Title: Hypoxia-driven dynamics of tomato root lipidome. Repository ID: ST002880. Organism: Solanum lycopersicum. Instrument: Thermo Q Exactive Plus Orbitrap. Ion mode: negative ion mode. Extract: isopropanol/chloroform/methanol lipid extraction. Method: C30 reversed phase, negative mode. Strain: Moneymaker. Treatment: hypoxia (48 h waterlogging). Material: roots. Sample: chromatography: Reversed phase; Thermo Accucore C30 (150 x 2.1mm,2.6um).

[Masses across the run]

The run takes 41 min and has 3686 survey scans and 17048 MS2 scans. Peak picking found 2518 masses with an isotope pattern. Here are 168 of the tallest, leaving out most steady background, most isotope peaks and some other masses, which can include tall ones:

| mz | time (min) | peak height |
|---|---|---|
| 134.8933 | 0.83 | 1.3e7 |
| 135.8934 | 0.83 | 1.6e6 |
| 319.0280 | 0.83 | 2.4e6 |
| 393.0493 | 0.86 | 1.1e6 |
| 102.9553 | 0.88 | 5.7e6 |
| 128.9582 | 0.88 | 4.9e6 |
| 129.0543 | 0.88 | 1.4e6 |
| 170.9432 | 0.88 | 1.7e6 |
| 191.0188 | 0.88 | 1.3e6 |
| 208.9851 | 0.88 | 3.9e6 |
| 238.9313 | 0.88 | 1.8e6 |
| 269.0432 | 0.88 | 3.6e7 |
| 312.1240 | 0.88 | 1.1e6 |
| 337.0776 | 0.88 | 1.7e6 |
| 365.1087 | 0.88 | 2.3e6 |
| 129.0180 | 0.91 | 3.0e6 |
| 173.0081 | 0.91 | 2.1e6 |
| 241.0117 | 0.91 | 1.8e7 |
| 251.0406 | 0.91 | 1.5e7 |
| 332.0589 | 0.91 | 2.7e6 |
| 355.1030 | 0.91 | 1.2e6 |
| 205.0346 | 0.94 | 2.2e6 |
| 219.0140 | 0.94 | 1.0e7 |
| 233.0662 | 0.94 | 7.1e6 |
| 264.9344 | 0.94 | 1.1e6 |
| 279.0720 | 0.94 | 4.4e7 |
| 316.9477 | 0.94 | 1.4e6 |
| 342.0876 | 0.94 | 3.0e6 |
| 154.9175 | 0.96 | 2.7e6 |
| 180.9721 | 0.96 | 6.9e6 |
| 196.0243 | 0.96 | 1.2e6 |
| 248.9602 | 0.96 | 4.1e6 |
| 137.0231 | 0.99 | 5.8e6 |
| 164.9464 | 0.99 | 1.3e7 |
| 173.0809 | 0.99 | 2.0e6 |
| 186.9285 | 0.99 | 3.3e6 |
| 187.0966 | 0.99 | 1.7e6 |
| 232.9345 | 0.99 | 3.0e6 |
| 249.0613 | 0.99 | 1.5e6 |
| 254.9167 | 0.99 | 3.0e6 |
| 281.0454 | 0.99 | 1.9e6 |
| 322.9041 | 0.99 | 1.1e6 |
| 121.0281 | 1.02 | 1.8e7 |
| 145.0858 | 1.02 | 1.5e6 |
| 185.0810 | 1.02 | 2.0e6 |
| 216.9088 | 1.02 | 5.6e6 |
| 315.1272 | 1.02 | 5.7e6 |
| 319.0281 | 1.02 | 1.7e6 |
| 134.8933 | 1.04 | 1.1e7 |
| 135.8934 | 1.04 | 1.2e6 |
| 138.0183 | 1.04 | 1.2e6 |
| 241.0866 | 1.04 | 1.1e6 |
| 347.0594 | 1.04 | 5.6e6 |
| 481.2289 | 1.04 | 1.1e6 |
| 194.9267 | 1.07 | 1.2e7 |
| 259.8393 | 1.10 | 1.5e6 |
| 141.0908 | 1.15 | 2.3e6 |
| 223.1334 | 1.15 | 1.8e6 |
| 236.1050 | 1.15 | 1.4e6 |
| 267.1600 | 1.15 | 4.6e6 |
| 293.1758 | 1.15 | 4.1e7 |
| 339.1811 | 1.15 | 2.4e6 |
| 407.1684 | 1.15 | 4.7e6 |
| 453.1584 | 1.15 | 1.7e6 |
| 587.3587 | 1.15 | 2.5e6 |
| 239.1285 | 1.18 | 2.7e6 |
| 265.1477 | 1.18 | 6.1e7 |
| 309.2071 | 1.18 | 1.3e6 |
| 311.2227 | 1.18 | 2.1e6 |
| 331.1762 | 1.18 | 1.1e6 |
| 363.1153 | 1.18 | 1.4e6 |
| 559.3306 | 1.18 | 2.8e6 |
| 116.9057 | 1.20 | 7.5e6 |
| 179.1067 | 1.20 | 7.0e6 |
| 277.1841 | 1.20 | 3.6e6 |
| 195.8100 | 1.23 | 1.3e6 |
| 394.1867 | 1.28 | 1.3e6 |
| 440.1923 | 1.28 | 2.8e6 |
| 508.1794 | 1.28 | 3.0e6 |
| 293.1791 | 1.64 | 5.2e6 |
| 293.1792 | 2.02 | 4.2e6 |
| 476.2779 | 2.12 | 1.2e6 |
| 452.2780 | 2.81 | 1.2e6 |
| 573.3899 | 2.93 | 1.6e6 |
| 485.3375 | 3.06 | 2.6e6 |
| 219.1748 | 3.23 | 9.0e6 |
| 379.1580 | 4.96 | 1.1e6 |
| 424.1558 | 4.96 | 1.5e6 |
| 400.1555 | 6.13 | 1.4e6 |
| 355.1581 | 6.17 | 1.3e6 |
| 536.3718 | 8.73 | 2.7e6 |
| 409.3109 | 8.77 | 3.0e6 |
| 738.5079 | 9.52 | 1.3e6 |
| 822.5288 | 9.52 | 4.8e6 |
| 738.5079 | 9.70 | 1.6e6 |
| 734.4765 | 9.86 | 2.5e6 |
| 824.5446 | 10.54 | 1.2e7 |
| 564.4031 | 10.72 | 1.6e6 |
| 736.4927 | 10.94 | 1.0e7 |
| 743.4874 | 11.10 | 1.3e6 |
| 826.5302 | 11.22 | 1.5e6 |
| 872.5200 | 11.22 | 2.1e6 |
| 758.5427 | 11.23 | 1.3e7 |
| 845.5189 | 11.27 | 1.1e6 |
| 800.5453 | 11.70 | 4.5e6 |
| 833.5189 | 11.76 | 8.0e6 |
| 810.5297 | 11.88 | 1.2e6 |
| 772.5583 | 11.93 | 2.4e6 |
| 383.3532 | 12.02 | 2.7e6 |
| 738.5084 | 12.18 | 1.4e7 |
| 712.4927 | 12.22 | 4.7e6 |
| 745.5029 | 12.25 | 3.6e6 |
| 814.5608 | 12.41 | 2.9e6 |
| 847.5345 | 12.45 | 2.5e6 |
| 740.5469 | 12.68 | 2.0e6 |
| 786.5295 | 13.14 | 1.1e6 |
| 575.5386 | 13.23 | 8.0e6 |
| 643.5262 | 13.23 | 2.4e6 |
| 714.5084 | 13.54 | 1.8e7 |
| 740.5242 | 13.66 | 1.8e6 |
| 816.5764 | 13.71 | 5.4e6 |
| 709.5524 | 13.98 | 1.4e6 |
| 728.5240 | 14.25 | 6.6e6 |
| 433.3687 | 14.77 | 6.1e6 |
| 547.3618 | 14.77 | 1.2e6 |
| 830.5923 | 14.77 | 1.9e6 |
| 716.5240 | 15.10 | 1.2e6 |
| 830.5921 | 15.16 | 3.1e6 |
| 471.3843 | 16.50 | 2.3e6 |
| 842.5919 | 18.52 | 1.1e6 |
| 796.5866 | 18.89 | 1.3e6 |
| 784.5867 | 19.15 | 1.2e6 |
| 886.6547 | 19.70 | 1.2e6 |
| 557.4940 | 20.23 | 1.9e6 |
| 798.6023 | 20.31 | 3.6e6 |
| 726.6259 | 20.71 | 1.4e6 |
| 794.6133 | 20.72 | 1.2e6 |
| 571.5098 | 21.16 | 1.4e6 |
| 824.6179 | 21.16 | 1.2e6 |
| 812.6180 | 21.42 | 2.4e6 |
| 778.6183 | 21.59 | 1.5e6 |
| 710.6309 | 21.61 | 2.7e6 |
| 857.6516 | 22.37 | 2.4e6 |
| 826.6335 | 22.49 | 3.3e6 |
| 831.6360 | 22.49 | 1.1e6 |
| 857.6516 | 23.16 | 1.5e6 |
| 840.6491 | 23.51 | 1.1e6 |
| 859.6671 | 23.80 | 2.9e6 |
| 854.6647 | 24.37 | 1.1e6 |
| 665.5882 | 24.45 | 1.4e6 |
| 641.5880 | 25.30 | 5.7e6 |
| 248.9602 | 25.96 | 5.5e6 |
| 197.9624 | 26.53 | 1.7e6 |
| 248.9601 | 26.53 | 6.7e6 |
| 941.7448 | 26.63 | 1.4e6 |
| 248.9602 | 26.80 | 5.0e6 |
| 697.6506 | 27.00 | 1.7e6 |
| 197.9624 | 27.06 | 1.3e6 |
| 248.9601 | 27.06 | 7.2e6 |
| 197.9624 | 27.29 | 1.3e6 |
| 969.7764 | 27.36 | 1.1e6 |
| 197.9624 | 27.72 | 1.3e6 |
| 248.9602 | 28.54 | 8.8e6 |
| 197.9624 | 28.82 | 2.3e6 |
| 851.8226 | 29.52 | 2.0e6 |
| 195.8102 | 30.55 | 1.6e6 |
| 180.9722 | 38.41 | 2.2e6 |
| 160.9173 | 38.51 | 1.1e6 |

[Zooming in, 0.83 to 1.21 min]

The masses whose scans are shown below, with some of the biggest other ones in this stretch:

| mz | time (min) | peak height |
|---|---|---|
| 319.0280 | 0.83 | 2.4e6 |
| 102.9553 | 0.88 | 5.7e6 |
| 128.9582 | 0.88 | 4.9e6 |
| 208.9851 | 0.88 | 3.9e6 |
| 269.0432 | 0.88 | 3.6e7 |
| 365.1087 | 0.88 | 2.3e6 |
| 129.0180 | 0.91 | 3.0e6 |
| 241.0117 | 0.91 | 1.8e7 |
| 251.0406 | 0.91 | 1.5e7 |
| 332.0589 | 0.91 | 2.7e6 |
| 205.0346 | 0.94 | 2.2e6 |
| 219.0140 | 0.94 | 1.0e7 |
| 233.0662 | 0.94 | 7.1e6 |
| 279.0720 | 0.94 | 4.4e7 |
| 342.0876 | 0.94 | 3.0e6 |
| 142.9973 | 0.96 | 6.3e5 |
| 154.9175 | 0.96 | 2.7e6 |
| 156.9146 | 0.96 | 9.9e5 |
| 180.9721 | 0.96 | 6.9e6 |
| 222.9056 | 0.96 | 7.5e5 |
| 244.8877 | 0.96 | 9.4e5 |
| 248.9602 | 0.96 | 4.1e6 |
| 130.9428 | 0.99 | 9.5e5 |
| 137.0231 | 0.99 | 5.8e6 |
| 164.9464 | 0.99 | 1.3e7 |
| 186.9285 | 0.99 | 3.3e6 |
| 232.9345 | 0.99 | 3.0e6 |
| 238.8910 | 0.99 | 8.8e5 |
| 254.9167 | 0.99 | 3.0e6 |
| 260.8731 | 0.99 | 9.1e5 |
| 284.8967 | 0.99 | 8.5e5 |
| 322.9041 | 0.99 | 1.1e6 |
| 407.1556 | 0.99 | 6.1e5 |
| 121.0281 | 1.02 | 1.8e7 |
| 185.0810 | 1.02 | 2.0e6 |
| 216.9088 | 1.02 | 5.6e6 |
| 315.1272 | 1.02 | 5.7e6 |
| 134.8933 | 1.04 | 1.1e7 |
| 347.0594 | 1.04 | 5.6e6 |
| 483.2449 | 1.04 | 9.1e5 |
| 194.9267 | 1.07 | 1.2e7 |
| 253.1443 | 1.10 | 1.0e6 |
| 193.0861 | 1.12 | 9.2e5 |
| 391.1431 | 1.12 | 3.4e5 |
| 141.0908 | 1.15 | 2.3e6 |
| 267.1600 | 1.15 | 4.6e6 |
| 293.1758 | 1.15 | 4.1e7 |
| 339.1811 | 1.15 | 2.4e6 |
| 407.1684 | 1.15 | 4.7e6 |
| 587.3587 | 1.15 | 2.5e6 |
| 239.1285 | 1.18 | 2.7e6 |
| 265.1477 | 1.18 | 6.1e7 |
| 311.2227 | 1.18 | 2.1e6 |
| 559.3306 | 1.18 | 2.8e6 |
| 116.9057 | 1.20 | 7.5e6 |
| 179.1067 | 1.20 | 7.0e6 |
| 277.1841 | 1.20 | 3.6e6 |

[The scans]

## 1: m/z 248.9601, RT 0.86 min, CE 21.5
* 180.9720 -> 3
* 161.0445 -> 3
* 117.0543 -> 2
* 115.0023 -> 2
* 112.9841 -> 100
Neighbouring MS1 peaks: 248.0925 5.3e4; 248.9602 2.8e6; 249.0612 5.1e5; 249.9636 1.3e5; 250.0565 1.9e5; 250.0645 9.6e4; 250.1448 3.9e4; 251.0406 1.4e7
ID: Likely inorganic or metal-containing ion.

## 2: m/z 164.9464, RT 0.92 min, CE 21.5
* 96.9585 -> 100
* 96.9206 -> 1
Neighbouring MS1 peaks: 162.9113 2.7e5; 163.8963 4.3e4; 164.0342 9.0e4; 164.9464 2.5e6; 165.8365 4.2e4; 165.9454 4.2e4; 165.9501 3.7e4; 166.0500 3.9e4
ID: Likely inorganic or metal-containing ion.

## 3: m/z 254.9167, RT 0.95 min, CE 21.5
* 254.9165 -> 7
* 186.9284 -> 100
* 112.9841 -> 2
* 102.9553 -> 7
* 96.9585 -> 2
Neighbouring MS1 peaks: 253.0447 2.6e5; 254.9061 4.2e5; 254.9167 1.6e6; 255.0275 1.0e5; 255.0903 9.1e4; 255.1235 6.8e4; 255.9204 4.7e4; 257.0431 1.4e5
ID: Likely inorganic or metal-containing ion.

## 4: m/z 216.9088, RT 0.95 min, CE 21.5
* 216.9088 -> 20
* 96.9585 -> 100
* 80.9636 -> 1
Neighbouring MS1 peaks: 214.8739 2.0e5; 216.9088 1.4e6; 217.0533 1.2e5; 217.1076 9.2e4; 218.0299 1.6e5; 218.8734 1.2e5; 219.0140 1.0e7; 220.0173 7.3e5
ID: Likely inorganic or metal-containing ion. A better scan would help confirm this.

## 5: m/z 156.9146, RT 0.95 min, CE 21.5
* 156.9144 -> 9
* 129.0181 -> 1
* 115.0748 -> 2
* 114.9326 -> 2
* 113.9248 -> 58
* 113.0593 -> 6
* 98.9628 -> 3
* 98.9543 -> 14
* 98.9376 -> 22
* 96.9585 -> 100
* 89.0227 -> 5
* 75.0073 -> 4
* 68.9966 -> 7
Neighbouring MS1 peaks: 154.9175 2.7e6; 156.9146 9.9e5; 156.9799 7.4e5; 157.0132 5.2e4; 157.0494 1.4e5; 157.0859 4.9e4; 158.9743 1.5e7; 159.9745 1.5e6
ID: Likely inorganic or metal-containing ion. The spectrum may be mixed.

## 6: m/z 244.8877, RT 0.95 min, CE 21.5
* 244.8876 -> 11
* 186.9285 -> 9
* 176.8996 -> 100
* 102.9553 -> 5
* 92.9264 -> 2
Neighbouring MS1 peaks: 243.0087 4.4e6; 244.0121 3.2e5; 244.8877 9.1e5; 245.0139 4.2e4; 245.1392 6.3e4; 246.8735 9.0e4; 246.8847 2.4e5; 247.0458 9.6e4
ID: Likely inorganic or metal-containing ion.

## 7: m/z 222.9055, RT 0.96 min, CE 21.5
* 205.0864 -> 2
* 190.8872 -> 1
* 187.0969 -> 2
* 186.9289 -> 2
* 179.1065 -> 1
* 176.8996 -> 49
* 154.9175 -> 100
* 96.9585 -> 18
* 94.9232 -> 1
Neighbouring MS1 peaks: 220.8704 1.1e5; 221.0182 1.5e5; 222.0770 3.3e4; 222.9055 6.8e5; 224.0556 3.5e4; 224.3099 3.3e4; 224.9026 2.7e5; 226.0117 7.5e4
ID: Likely inorganic or metal-containing ion.

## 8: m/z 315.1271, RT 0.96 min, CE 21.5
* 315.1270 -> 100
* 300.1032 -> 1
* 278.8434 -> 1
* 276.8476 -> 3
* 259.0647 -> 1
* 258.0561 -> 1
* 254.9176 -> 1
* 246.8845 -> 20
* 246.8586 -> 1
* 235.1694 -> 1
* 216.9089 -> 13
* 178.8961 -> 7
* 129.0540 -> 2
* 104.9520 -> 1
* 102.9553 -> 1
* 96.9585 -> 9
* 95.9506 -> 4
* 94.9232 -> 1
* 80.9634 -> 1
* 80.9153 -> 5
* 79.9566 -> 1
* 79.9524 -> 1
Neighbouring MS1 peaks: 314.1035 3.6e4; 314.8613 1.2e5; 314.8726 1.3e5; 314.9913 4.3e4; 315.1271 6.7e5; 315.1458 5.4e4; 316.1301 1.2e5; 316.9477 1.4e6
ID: Best ion formula, uncertain: C15H23O5S-. A better scan would help confirm this.

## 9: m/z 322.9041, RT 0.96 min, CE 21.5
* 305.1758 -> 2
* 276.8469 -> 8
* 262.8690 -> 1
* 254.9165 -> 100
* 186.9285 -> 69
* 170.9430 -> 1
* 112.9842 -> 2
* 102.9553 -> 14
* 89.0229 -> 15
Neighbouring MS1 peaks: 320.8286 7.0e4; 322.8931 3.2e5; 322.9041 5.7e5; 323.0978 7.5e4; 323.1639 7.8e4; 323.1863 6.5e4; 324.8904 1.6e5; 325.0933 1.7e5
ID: Likely inorganic or metal-containing ion.

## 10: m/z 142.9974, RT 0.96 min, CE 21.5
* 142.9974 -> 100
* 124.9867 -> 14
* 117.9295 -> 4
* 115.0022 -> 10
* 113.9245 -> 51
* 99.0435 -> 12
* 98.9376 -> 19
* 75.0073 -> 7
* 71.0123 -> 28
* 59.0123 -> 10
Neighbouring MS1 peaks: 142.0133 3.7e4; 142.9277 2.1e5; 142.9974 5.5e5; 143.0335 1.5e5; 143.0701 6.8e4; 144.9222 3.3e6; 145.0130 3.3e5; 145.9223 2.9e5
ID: Neutral losses: H2O to 124.9867, CO to 115.0022. No formula scored well. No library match.

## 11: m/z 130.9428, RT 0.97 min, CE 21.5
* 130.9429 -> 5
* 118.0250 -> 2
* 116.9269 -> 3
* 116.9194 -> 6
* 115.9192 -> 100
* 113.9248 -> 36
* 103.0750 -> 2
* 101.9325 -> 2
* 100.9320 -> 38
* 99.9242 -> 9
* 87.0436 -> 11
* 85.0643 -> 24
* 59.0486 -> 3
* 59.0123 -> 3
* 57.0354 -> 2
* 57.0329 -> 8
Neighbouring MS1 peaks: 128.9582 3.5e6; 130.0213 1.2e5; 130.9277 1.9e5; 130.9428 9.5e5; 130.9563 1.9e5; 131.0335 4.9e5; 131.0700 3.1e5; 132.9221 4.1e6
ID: Likely inorganic or metal-containing ion. The spectrum may be mixed.

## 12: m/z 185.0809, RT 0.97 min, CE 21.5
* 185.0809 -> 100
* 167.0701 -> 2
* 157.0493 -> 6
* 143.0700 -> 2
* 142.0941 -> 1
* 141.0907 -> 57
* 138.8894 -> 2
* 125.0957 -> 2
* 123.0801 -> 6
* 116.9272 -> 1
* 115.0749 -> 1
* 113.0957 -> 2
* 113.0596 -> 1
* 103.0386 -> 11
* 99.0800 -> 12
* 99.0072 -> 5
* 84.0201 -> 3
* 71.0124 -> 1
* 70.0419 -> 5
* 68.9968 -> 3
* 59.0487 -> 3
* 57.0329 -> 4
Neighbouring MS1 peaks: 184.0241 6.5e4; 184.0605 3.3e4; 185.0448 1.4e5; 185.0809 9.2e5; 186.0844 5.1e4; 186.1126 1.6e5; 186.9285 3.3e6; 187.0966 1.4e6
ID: Ion C9H13O4-, likely [M-H]- of C9H14O4; structure open.

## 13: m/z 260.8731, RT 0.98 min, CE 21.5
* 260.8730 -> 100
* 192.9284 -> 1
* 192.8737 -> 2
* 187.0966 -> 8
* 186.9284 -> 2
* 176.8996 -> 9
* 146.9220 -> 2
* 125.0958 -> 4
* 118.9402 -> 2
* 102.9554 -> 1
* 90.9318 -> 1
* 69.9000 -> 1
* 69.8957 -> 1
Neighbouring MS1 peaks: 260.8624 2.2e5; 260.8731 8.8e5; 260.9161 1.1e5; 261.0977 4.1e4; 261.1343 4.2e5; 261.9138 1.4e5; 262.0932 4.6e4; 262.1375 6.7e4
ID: Likely inorganic or metal-containing ion.

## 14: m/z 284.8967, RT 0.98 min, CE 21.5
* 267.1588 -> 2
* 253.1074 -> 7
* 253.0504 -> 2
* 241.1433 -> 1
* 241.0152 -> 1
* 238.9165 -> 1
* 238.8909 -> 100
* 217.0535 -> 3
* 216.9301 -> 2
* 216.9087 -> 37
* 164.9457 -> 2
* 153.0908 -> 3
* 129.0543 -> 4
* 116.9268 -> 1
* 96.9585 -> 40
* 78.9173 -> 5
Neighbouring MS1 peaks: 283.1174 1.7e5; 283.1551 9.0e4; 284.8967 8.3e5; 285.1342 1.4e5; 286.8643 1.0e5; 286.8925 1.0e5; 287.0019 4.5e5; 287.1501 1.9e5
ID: Likely inorganic or metal-containing ion.

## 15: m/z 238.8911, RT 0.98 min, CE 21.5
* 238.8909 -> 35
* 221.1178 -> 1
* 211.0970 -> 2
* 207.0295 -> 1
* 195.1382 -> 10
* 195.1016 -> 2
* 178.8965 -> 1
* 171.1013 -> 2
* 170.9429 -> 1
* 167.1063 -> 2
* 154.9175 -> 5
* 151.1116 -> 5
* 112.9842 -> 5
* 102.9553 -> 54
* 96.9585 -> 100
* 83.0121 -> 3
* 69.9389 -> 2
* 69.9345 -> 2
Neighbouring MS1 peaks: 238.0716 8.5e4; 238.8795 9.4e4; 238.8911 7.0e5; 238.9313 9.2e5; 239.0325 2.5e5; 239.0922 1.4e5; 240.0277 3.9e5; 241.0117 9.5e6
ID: Likely inorganic or metal-containing ion. The spectrum may be mixed.

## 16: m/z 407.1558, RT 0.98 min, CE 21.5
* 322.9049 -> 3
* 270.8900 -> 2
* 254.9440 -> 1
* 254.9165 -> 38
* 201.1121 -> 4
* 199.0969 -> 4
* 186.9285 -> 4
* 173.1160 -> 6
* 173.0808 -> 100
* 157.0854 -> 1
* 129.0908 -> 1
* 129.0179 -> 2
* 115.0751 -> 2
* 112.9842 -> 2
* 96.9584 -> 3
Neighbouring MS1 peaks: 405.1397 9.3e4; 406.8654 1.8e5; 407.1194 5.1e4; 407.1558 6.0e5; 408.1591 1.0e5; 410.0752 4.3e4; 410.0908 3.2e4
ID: Ion formula C17H27O11-; adduct and structure open. A better scan would help confirm this.

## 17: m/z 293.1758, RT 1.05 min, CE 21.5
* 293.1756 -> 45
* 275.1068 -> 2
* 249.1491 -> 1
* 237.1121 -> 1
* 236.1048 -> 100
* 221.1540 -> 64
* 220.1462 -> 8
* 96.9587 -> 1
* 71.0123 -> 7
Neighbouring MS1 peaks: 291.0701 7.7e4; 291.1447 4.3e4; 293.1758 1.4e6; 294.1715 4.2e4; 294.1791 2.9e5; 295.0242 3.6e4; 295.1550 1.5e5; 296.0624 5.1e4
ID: Ion formula C17H25O4-; adduct and structure open.
Assigned peaks: 221.1540 C14H21O2- (C3H4O2 lost) | 236.1048 C13H16O4-• | 293.1756 precursor

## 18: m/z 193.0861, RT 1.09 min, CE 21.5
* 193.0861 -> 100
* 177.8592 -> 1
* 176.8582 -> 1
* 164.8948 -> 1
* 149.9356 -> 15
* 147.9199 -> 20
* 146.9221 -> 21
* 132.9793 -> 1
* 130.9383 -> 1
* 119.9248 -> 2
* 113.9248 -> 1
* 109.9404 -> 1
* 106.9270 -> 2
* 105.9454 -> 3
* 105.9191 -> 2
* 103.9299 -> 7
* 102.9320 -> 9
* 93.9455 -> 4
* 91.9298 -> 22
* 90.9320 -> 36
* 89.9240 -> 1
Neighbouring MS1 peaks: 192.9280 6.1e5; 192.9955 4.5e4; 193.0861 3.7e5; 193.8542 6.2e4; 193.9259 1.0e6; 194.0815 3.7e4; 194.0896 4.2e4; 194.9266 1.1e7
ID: Likely inorganic or metal-containing ion. The spectrum may be mixed.

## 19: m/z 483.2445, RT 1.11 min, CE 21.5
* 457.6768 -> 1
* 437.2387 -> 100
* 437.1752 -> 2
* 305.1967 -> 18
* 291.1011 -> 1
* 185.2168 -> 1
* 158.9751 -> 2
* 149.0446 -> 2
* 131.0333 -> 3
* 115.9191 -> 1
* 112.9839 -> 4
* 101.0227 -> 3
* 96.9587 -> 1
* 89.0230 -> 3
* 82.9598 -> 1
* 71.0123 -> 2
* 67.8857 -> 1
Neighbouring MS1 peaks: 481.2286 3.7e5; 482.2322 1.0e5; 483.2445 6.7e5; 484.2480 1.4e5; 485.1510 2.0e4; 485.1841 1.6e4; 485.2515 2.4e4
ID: Ion formula C21H39O12-; adduct and structure open.
Assigned peaks: 305.1967 C15H29O6- | 437.2387 C20H37O10- (CH2O2 lost)

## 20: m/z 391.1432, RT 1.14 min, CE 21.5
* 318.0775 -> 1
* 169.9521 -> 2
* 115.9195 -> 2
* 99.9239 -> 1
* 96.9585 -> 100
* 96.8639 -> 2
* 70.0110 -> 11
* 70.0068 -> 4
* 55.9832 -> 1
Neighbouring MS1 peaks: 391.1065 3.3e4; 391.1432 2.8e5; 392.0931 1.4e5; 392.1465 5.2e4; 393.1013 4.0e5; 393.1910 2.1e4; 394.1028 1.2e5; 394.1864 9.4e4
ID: Best ion formula, uncertain: C17H27O8S-. Another ion of the same compound would help confirm this. Much of the strong signal is not assigned to this ion.

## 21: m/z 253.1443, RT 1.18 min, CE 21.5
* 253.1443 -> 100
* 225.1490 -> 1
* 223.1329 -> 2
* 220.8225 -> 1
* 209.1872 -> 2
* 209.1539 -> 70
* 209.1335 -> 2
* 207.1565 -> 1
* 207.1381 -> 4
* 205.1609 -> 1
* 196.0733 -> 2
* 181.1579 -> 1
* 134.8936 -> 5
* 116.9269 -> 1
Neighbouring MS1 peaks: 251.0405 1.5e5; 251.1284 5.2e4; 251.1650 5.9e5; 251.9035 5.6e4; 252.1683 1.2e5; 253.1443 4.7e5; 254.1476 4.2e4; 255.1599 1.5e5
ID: Ion formula C14H21O4-; adduct and structure open.
Assigned peaks: 207.1381 C13H19O2- (CH2O2 lost) | 209.1539 C13H21O2- (CO2 lost) | 253.1443 precursor

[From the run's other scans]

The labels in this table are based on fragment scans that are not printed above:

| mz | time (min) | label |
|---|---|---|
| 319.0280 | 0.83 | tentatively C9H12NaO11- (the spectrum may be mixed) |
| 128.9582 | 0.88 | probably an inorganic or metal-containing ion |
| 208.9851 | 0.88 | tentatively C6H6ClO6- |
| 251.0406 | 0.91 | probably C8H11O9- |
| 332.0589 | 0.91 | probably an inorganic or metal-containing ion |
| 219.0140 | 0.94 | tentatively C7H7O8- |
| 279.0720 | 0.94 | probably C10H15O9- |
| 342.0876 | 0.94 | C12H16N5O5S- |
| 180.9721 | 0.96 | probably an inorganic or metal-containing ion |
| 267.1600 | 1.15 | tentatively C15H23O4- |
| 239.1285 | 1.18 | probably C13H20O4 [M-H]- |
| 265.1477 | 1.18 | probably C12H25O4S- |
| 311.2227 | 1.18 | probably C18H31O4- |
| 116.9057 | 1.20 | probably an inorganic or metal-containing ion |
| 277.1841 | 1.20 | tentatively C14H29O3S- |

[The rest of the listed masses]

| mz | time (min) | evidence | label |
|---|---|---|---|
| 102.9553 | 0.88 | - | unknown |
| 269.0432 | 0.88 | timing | probably [M+Cl]- of the molecule that gives 279.0720 (C9H14O7) |
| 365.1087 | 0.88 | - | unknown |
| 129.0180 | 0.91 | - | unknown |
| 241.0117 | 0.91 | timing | probably [M+Cl]- of the molecule that gives 251.0406 (C7H10O7) |
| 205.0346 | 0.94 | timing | probably [M-H]- of the molecule that gives 251.0406 (C7H10O7) |
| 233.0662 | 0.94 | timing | probably [M-H]- of the molecule that gives 279.0720 (C9H14O7) |
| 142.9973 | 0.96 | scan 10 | unknown |
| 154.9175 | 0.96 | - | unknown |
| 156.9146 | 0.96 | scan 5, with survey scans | probably an isotope peak of 154.9175 |
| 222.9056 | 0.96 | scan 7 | probably an inorganic or metal-containing ion |
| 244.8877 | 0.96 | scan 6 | probably an inorganic or metal-containing ion |
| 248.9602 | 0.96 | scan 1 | probably an inorganic or metal-containing ion |
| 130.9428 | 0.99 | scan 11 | probably an inorganic or metal-containing ion |
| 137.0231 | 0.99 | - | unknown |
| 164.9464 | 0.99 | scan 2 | probably an inorganic or metal-containing ion |
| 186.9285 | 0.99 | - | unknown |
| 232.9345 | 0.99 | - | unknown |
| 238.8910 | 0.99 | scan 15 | probably an inorganic or metal-containing ion |
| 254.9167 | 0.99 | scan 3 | probably an inorganic or metal-containing ion |
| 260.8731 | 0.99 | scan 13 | probably an inorganic or metal-containing ion |
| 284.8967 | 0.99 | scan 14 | probably an inorganic or metal-containing ion |
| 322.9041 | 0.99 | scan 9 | probably an inorganic or metal-containing ion |
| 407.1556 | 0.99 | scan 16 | probably C17H27O11- |
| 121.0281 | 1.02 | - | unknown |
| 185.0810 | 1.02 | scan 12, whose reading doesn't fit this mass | unknown |
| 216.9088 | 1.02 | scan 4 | probably an inorganic or metal-containing ion |
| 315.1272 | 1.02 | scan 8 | tentatively C15H23O5S- |
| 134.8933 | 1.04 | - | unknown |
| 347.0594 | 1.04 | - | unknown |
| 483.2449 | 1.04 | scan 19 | C21H39O12- |
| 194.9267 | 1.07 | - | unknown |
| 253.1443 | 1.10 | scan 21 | C14H21O4- |
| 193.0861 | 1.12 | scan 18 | probably an inorganic or metal-containing ion |
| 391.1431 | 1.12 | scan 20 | tentatively C17H27O8S- (the spectrum may be mixed) |
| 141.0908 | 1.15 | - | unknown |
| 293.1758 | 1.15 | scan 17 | C17H25O4-, which with 339.1811, 407.1684 and 587.3587 fits [M-H]- of C17H26O4 |
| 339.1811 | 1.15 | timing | probably [M+HCOO]- of the molecule that gives 293.1758 (C17H26O4) |
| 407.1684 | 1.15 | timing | probably [M+CF3COO]- of the molecule that gives 293.1758 (C17H26O4) |
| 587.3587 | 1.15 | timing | probably [2M-H]- of the molecule that gives 293.1758 (C17H26O4) |
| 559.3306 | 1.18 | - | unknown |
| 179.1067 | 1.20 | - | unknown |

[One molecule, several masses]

- At 0.91 min, 3 masses probably come from one molecule, C7H10O7: 251.0406 [M+HCOO]-, 205.0346 [M-H]- and 241.0117 [M+Cl]-.
- At 0.94 min, 3 masses probably come from one molecule, C9H14O7: 279.0720 [M+HCOO]-, 233.0662 [M-H]- and 269.0432 [M+Cl]-.
- At 1.15 min, 4 masses probably come from one molecule, C17H26O4: 293.1758 [M-H]-, 339.1811 [M+HCOO]-, 407.1684 [M+CF3COO]- and 587.3587 [2M-H]-.